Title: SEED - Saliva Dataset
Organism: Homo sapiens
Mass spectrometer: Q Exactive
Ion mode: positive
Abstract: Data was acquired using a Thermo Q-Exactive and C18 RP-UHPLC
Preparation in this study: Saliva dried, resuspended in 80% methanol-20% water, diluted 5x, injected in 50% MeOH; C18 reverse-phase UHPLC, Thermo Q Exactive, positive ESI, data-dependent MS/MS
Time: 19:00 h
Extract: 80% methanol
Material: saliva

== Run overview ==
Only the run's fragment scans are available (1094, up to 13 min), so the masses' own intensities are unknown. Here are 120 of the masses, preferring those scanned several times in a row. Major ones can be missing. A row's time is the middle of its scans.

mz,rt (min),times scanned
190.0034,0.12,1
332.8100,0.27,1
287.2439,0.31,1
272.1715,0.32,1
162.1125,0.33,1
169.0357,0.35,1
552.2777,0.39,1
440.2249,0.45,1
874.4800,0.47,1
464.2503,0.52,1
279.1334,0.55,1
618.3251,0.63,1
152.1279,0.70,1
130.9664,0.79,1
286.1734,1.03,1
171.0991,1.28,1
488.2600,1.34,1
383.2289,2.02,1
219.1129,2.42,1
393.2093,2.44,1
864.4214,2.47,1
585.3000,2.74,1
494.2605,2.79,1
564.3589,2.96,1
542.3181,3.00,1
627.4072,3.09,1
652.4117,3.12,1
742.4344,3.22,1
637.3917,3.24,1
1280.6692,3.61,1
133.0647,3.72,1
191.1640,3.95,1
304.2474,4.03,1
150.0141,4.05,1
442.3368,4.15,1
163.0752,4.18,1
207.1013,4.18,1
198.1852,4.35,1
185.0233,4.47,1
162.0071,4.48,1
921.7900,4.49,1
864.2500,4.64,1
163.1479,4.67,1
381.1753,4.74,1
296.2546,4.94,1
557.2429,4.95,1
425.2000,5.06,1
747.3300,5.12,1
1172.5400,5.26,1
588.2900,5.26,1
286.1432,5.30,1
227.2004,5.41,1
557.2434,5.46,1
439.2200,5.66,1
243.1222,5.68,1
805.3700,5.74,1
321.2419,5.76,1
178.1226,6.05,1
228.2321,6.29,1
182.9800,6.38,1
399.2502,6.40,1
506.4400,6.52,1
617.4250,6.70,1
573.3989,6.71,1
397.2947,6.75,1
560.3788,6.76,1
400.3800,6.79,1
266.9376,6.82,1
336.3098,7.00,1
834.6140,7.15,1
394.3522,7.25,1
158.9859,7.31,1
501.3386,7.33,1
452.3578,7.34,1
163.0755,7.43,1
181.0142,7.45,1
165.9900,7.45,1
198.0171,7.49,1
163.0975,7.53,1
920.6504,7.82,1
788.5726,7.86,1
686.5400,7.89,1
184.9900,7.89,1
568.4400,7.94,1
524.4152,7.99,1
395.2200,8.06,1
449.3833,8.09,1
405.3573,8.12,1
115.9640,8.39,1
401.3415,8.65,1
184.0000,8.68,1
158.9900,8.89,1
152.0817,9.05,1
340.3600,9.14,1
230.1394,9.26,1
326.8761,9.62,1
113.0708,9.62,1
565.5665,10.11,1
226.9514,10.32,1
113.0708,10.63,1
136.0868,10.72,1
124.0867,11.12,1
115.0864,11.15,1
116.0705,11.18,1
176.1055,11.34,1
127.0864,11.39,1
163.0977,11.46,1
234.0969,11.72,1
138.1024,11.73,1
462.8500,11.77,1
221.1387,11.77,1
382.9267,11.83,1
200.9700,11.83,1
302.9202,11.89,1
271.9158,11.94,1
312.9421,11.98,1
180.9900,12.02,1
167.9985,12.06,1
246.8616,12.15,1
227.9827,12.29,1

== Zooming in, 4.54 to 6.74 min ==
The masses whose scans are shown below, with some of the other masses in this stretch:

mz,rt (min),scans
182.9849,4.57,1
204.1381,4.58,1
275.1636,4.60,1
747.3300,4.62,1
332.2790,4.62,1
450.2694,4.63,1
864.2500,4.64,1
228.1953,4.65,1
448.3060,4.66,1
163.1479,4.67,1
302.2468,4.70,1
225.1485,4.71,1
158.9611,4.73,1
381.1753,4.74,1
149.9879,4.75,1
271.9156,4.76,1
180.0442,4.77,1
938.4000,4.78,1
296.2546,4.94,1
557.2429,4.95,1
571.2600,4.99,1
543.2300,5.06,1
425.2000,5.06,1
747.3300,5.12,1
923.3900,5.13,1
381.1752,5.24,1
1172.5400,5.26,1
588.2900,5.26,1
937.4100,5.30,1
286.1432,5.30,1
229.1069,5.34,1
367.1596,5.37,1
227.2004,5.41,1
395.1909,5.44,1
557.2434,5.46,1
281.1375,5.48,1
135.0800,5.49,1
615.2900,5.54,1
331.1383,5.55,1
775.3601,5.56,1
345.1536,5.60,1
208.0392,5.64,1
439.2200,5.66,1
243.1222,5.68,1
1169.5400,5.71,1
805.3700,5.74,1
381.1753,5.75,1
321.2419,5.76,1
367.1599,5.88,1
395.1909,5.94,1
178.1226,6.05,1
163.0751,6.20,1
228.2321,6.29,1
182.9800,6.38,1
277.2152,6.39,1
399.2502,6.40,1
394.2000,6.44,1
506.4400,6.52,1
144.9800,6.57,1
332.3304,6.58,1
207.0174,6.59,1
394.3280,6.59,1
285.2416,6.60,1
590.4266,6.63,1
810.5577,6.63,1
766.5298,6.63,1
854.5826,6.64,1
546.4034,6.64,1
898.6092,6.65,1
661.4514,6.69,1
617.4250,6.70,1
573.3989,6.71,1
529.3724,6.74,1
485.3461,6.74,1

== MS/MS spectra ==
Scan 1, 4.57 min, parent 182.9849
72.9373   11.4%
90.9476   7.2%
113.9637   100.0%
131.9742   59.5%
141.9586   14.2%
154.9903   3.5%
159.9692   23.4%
Likely inorganic or metal-containing ion.

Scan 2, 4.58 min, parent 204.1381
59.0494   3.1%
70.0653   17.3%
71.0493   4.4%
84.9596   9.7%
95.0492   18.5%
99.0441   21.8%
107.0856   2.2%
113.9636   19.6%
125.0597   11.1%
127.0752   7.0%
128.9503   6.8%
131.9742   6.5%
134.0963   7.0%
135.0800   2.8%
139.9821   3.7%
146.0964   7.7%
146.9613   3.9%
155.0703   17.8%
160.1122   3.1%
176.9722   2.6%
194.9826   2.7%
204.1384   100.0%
Tentative composition C13H18NO+.

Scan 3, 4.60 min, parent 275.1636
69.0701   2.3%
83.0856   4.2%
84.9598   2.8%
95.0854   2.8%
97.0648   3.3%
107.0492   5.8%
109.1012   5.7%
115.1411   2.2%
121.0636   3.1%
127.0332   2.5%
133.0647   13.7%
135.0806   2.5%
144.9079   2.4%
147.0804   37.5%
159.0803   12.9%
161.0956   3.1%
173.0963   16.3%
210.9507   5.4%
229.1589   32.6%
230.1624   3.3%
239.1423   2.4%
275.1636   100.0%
Composition C17H23O3+; not identified further. Class: Prenol lipids.
Peak formulas, by exact mass: 275.1636 C17H23O3+ (precursor); 239.1423 C17H19O+ (loss of 2 H2O); 229.1589 C16H21O+ (loss of CH2O2); 173.0963 C12H13O+; 161.0956 C11H13O+; 159.0803 C11H11O+; 147.0804 C10H11O+; 135.0806 C9H11O+; 133.0647 C9H9O+; 109.1012 C8H13+; 107.0492 C7H7O+; 97.0648 C6H9O+; 95.0854 C7H11+; 83.0856 C6H11+; 69.0701 C5H9+

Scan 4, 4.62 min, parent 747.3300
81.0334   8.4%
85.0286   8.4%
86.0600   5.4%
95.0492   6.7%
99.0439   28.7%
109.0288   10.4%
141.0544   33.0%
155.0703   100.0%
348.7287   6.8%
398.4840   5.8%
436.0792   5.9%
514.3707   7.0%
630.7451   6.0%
By mass alone: 155.0703 C8H11O3+, 141.0544 C7H9O3+, 109.0288 C6H5O2+, 99.0439 C5H7O2+, 95.0492 C6H7O+, 86.0600 C4H8NO+, 85.0286 C4H5O2+, 81.0334 C5H5O+.

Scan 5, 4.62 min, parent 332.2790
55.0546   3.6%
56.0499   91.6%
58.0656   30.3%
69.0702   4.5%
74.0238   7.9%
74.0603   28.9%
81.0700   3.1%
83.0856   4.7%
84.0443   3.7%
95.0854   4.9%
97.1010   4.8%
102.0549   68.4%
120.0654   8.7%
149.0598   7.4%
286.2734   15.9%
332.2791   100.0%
Ion C18H38NO4+, likely [M+H]+ of C18H37NO4; structure open.
Peak formulas, by exact mass: 332.2791 C18H38NO4+ (precursor); 286.2734 C17H36NO2+ (loss of CH2O2); 120.0654 C4H10NO3+; 102.0549 C4H8NO2+; 97.1010 C7H13+; 95.0854 C7H11+; 84.0443 C4H6NO+; 83.0856 C6H11+; 74.0603 C3H8NO+; 74.0238 C2H4NO2+; 69.0702 C5H9+; 58.0656 C3H8N+; 56.0499 C3H6N+

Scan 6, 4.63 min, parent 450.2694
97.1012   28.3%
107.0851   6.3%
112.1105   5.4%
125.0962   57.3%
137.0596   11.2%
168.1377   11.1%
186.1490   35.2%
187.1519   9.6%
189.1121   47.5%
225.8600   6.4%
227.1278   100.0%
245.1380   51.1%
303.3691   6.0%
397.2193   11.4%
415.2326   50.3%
Composition C21H40NO9+; not identified further. Class: Glycerolipids.
Peak formulas, by exact mass: 415.2326 C21H35O8+ (loss of H2O + NH3); 245.1380 C12H21O5+; 227.1278 C12H19O4+; 189.1121 C9H17O4+; 186.1490 C10H20NO2+; 168.1377 C10H18NO+; 137.0596 C8H9O2+; 125.0962 C8H13O+; 107.0851 C8H11+; 97.1012 C7H13+

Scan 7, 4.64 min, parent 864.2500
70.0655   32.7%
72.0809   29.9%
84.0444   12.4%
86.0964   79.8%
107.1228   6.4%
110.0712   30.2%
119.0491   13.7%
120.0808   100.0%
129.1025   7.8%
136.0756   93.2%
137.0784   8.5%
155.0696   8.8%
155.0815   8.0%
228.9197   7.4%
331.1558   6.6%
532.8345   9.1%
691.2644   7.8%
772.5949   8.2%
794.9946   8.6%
By mass alone: 155.0815 C7H11N2O2+, 136.0756 C8H10NO+, 129.1025 C6H13N2O+, 120.0808 C8H10N+, 110.0712 C5H8N3+, 86.0964 C5H12N+, 84.0444 C4H6NO+, 72.0809 C4H10N+, 70.0655 C4H8N+.

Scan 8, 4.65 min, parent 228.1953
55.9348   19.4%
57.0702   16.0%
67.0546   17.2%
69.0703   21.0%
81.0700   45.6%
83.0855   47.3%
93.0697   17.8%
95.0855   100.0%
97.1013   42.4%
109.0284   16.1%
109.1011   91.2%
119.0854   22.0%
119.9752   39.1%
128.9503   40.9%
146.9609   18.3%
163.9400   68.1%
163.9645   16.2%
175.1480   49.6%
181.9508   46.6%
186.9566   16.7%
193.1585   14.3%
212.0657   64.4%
Composition C13H26NO2+; not identified further.
Peak formulas, by exact mass: 193.1585 C13H21O+ (loss of H2O + NH3); 175.1480 C13H19+ (loss of 2 H2O + NH3); 119.0854 C9H11+; 109.1011 C8H13+; 97.1013 C7H13+; 95.0855 C7H11+; 93.0697 C7H9+; 83.0855 C6H11+; 81.0700 C6H9+; 69.0703 C5H9+; 67.0546 C5H7+; 57.0702 C4H9+

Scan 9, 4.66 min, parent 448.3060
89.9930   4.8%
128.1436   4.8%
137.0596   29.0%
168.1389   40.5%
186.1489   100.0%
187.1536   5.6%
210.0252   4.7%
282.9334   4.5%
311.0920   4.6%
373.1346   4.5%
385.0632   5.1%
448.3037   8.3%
Tentative composition C26H42NO5+.
Peak formulas, by exact mass: 448.3037 C26H42NO5+ (precursor); 186.1489 C10H20NO2+; 168.1389 C10H18NO+; 137.0596 C8H9O2+; 128.1436 C8H18N+

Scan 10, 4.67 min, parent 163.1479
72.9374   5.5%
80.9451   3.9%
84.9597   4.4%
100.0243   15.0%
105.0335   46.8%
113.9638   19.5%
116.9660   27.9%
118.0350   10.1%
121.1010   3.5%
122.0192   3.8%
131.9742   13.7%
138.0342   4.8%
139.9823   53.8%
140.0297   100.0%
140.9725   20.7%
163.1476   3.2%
Composition C12H19+; not identified further. A better scan would help confirm this. Some main peaks are unassigned, so the spectrum may be mixed.

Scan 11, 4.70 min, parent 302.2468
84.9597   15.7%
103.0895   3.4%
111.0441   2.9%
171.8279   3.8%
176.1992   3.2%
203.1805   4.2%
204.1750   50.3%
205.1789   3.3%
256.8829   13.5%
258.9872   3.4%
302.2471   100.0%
Tentative composition C20H32NO+. A better scan would help confirm this.
Peak formulas, by exact mass: 302.2471 C20H32NO+ (precursor); 204.1750 C14H22N+ (loss of C6H10O)

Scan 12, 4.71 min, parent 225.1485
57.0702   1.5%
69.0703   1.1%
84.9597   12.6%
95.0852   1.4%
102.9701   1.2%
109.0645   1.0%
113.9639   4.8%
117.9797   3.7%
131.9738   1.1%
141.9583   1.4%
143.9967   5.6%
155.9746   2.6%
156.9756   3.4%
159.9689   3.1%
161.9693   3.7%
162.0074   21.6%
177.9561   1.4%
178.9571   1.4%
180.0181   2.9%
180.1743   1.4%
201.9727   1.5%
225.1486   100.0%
Composition C13H21O3+; not identified further. A better scan would help confirm this.

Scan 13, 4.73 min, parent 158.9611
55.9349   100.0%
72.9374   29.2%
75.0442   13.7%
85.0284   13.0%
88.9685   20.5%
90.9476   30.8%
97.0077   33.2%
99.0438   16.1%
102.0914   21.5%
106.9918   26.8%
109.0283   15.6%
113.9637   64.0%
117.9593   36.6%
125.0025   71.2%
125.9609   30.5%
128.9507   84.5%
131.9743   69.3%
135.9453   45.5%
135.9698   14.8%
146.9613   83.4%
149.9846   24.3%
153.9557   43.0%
Likely inorganic or metal-containing ion.

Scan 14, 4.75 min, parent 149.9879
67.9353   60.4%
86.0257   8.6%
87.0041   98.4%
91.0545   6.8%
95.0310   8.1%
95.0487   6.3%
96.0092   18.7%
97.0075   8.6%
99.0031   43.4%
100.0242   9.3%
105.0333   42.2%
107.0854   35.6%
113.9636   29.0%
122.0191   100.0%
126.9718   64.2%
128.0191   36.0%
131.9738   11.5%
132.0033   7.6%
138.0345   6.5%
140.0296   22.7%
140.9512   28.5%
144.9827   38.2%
Unassigned.

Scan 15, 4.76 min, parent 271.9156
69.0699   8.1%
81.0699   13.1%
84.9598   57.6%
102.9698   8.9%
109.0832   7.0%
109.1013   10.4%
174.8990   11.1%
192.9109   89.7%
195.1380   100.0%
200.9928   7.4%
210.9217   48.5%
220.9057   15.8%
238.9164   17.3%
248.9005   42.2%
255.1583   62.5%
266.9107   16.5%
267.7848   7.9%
Likely inorganic or metal-containing ion.

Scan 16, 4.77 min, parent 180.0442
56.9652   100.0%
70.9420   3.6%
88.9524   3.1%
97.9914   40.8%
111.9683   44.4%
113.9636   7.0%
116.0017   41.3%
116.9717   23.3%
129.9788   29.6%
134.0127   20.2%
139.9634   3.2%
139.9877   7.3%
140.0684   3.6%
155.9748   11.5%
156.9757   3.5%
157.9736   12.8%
Likely calcium adduct ion: CaC6H10N3O+.

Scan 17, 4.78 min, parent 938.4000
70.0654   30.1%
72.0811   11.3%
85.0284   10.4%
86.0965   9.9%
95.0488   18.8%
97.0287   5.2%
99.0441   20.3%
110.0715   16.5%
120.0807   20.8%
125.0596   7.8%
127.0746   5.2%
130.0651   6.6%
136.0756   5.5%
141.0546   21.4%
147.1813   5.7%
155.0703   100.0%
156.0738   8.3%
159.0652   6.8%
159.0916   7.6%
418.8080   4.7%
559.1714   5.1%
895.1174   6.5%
By mass alone: 159.0916 C10H11N2+, 155.0703 C8H11O3+, 141.0546 C7H9O3+, 136.0756 C8H10NO+, 130.0651 C9H8N+, 125.0596 C7H9O2+, 120.0807 C8H10N+, 110.0715 C5H8N3+, 99.0441 C5H7O2+, 97.0287 C5H5O2+, 86.0965 C5H12N+, 85.0284 C4H5O2+, 72.0811 C4H10N+, 70.0654 C4H8N+.

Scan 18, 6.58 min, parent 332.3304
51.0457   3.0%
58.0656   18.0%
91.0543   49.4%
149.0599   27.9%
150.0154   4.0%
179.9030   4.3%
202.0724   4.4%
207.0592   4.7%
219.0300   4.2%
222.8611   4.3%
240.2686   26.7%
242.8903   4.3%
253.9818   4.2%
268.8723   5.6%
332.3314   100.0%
Likely Benzyl-dimethyl-tetradecylammonium, CCCCCCCCCCCCCC[N+](C)(C)Cc1ccccc1 or a close isomer (C23H42N, [M]+). Class: Benzene and substituted derivatives. A better scan would help confirm this.
Peak formulas, by exact mass: 332.3314 C23H42N+ (precursor); 240.2686 C16H34N+ (loss of C7H8); 91.0543 C7H7+; 58.0656 C3H8N+

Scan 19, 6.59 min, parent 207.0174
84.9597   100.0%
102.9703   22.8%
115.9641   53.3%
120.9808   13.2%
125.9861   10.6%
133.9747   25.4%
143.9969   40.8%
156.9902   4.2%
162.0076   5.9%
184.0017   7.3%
Likely inorganic or metal-containing ion.

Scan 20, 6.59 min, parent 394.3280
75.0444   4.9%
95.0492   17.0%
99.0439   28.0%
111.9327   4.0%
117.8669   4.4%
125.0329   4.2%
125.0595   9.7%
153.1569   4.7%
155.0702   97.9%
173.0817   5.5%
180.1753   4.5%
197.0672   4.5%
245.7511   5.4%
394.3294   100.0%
By mass alone: 155.0702 C8H11O3+, 125.0595 C7H9O2+, 99.0439 C5H7O2+, 95.0492 C6H7O+.

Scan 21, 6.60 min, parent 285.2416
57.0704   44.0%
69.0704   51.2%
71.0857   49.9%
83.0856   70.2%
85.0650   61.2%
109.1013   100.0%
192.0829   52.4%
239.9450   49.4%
Tentative composition C17H33O3+.
Peak formulas, by exact mass: 109.1013 C8H13+; 85.0650 C5H9O+; 83.0856 C6H11+; 71.0857 C5H11+; 69.0704 C5H9+; 57.0704 C4H9+

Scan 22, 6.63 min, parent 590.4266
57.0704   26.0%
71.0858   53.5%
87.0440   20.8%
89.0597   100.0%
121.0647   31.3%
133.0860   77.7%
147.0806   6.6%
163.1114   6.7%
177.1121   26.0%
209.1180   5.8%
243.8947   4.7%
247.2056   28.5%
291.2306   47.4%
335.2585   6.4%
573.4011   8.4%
Tentatively CCCCCCCCCc1ccc(OCCOCCOCCOCCOCCOCCOCCOCCO)cc1 or a related isomer (C31H56O9, [M+NH4]+). Class: Phenol ethers.
Candidates for C31H56O9 [M+NH4]+, with the chance of each: CCCCCCCCCc1ccc(OCCOCCOCCOCCOCCOCCOCCOCCO)cc1 0.42; CCCCCCC(C)(C)c1ccc(OCCOCCOCCOCCOCCOCCOCCOCCO)cc1 0.07; CCC(C)CCC(CC)c1ccc(OCCOCCOCCOCCOCCOCCOCCOCCO)cc1 0.03; other 0.48
Peak formulas, by exact mass: 573.4011 C31H57O9+ (loss of NH3); 291.2306 C19H31O2+; 247.2056 C17H27O+; 209.1180 C12H17O3+; 163.1114 C11H15O+; 147.0806 C10H11O+; 121.0647 C8H9O+; 87.0440 C4H7O2+; 71.0858 C5H11+; 57.0704 C4H9+

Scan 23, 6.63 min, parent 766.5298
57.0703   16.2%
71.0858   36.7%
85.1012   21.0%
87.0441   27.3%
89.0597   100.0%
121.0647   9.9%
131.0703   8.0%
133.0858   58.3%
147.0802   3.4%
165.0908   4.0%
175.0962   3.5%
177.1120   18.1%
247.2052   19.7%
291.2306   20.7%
Tentatively CCCCCCCCCc1ccc(OCCOCCOCCOCCOCCOCCOCCOCCOCCOCCOCCOCCO)cc1 or a related isomer (C39H72O13, [M+NH4]+). Class: Phenol ethers.
Candidates for C39H72O13 [M+NH4]+, with the chance of each: CCCCCCCCCc1ccc(OCCOCCOCCOCCOCCOCCOCCOCCOCCOCCOCCOCCO)cc1 0.34; CCCCCCC(C)(C)c1ccc(OCCOCCOCCOCCOCCOCCOCCOCCOCCOCCOCCOCCO)cc1 0.10; CCC(C)CCC(CC)c1ccc(OCCOCCOCCOCCOCCOCCOCCOCCOCCOCCOCCOCCO)cc1 0.06; CCCCC(CCCC)c1ccc(OCCOCCOCCOCCOCCOCCOCCOCCOCCOCCOCCOCCO)cc1 0.03; other 0.47
Peak formulas, by exact mass: 291.2306 C19H31O2+; 247.2052 C17H27O+; 177.1120 C8H17O4+; 165.0908 C10H13O2+; 133.0858 C6H13O3+; 131.0703 C6H11O3+; 121.0647 C8H9O+; 89.0597 C4H9O2+; 87.0441 C4H7O2+; 85.1012 C6H13+; 71.0858 C5H11+; 57.0703 C4H9+

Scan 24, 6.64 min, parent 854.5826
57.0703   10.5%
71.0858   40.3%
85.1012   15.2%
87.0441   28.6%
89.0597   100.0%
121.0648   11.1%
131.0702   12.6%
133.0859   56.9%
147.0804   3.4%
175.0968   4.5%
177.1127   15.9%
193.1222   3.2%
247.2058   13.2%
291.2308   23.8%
Tentatively CCCCCCCCCc1ccc(OCCOCCOCCOCCOCCOCCOCCOCCOCCOCCOCCOCCOCCOCCO)cc1 or a related isomer (C43H80O15, [M+NH4]+). Class: Phenol ethers.
Candidates for C43H80O15 [M+NH4]+, with the chance of each: CCCCCCCCCc1ccc(OCCOCCOCCOCCOCCOCCOCCOCCOCCOCCOCCOCCOCCOCCO)cc1 0.33; CCC(C)CCC(CC)c1ccc(OCCOCCOCCOCCOCCOCCOCCOCCOCCOCCOCCOCCOCCOCCO)cc1 0.06; CCCCCCC(C)(C)c1ccc(OCCOCCOCCOCCOCCOCCOCCOCCOCCOCCOCCOCCOCCOCCO)cc1 0.04; other 0.57
Peak formulas, by exact mass: 291.2308 C19H31O2+; 247.2058 C17H27O+; 177.1127 C8H17O4+; 175.0968 C8H15O4+; 133.0859 C6H13O3+; 131.0702 C6H11O3+; 121.0648 C8H9O+; 89.0597 C4H9O2+; 87.0441 C4H7O2+; 85.1012 C6H13+; 71.0858 C5H11+; 57.0703 C4H9+

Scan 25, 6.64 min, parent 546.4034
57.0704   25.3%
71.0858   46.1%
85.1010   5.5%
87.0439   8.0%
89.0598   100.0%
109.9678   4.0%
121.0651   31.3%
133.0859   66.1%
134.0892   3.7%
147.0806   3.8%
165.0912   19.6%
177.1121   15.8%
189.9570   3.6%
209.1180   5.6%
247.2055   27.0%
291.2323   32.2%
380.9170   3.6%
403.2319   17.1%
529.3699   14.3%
By mass alone: 133.0859 C6H13O3+, 121.0651 C8H9O+, 89.0598 C4H9O2+, 87.0439 C4H7O2+, 85.1010 C6H13+, 71.0858 C5H11+, 57.0704 C4H9+.

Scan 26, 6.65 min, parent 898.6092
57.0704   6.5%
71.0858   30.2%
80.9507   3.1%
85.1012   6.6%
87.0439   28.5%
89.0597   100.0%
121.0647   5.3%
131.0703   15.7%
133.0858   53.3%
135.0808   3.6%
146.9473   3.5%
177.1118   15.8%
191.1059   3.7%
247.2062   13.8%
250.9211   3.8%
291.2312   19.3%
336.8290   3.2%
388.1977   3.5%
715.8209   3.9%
Tentatively CCCCCCCCCc1ccc(OCCOCCOCCOCCOCCOCCOCCOCCOCCOCCOCCOCCOCCOCCOCCO)cc1 or a related isomer (C45H84O16, [M+NH4]+).
Candidates for C45H84O16 [M+NH4]+, with the chance of each: CCCCCCCCCc1ccc(OCCOCCOCCOCCOCCOCCOCCOCCOCCOCCOCCOCCOCCOCCOCCO)cc1 0.39; CCC(C)CCC(CC)c1ccc(OCCOCCOCCOCCOCCOCCOCCOCCOCCOCCOCCOCCOCCOCCOCCO)cc1 0.04; other 0.57
Peak formulas, by exact mass: 291.2312 C19H31O2+; 247.2062 C17H27O+; 177.1118 C8H17O4+; 133.0858 C6H13O3+; 131.0703 C6H11O3+; 121.0647 C8H9O+; 89.0597 C4H9O2+; 87.0439 C4H7O2+; 85.1012 C6H13+; 71.0858 C5H11+; 57.0704 C4H9+

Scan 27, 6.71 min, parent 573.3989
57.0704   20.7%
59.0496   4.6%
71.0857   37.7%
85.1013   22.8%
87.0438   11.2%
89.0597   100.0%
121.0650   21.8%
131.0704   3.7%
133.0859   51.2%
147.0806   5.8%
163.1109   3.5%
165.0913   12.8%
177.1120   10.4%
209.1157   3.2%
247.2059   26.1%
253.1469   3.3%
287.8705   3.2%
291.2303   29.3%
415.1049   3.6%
Elutes with scan 22, and the two masses fit one molecule, C31H56O9, as [M+NH4]+ there and [M+H]+ here. Tentatively CCCCCCCCCc1ccc(OCCOCCOCCOCCOCCOCCOCCOCCO)cc1 or a related isomer (C31H56O9, [M+H]+).
Candidates for C31H56O9 [M+H]+, with the chance of each: CCCCCCCCCc1ccc(OCCOCCOCCOCCOCCOCCOCCOCCO)cc1 0.36; CCCCCCC(C)(C)c1ccc(OCCOCCOCCOCCOCCOCCOCCOCCO)cc1 0.04; CCCCC(CCCC)c1ccc(OCCOCCOCCOCCOCCOCCOCCOCCO)cc1 0.03; other 0.57
Peak formulas, by exact mass: 247.2059 C17H27O+; 165.0913 C10H13O2+; 147.0806 C10H11O+; 121.0650 C8H9O+; 87.0438 C4H7O2+; 85.1013 C6H13+; 71.0857 C5H11+; 59.0496 C3H7O+; 57.0704 C4H9+

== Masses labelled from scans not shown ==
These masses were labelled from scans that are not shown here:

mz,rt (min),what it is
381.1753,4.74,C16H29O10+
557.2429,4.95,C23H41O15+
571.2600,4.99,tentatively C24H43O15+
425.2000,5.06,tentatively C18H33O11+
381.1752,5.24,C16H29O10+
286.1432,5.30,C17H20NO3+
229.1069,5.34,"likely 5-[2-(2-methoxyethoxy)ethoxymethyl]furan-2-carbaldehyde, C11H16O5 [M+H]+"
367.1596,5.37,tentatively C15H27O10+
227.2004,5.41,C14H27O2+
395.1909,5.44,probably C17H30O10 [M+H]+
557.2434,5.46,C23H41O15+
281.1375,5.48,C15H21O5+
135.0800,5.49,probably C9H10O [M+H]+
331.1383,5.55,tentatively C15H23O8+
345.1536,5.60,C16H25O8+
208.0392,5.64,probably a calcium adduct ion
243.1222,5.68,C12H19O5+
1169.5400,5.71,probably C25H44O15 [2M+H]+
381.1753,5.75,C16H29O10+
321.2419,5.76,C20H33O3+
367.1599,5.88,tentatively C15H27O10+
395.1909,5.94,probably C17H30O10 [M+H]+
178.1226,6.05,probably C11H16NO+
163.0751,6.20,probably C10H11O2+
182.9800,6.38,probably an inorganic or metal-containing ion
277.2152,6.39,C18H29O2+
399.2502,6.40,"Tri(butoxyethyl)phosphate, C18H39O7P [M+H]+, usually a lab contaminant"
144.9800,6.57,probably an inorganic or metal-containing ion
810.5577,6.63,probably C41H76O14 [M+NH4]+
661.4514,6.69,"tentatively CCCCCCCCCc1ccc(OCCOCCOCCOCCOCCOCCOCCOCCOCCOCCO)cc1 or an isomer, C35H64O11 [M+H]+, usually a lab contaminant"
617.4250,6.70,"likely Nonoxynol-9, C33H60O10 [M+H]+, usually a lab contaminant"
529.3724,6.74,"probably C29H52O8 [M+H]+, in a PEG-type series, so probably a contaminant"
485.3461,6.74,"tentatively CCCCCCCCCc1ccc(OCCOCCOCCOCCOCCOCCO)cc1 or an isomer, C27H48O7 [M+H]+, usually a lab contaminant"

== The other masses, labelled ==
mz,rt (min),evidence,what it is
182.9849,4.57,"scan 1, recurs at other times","probably an inorganic or metal-containing ion (perhaps background, or a peak's tail)"
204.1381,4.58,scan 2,tentatively C13H18NO+
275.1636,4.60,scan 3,C17H23O3+
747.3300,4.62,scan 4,no label
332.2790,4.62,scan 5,probably C18H37NO4 [M+H]+
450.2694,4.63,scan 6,C21H40NO9+
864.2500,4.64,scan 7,no label
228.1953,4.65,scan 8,C13H26NO2+
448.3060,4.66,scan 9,tentatively C26H42NO5+
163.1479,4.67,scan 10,probably C12H19+ (the spectrum may be mixed)
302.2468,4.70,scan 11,tentatively C20H32NO+
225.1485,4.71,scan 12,probably C13H21O3+
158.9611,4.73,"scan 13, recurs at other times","probably an inorganic or metal-containing ion (perhaps background, or a peak's tail)"
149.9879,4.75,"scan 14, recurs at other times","no label (perhaps background, or a peak's tail)"
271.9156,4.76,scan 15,probably an inorganic or metal-containing ion
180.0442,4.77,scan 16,probably a calcium adduct ion
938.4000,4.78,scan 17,no label
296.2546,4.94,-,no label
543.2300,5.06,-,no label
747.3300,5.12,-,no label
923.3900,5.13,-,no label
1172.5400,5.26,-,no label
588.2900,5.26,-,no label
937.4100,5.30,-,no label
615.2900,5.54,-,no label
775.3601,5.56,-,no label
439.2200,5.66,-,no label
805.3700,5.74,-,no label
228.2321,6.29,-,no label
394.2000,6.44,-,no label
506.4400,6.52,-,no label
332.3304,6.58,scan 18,"likely Benzyl-dimethyl-tetradecylammonium or an isomer, C23H42N [M]+, usually a lab contaminant"
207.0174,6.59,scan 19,probably an inorganic or metal-containing ion
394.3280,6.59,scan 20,no label
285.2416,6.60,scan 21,tentatively C17H33O3+
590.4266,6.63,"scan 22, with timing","probably [M+NH4]+ of the molecule that gives 573.3989 (tentatively CCCCCCCCCc1ccc(OCCOCCOCCOCCOCCOCCOCCOCCO)cc1 or an isomer), usually a lab contaminant"
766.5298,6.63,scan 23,"tentatively CCCCCCCCCc1ccc(OCCOCCOCCOCCOCCOCCOCCOCCOCCOCCOCCOCCO)cc1 or an isomer, C39H72O13 [M+NH4]+, usually a lab contaminant"
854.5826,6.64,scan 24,"tentatively CCCCCCCCCc1ccc(OCCOCCOCCOCCOCCOCCOCCOCCOCCOCCOCCOCCOCCOCCO)cc1 or an isomer, C43H80O15 [M+NH4]+, usually a lab contaminant"
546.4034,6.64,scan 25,no label
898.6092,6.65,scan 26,"tentatively CCCCCCCCCc1ccc(OCCOCCOCCOCCOCCOCCOCCOCCOCCOCCOCCOCCOCCOCCOCCO)cc1 or an isomer, C45H84O16 [M+NH4]+, usually a lab contaminant"
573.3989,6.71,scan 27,"tentatively CCCCCCCCCc1ccc(OCCOCCOCCOCCOCCOCCOCCOCCO)cc1 or an isomer, C31H56O9 [M+H]+, usually a lab contaminant"

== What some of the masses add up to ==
- At 6.71 min, 2 masses probably come from one molecule, tentatively CCCCCCCCCc1ccc(OCCOCCOCCOCCOCCOCCOCCOCCO)cc1 or an isomer (C31H56O9), usually a lab contaminant: 573.3989 [M+H]+ and 590.4266 [M+NH4]+.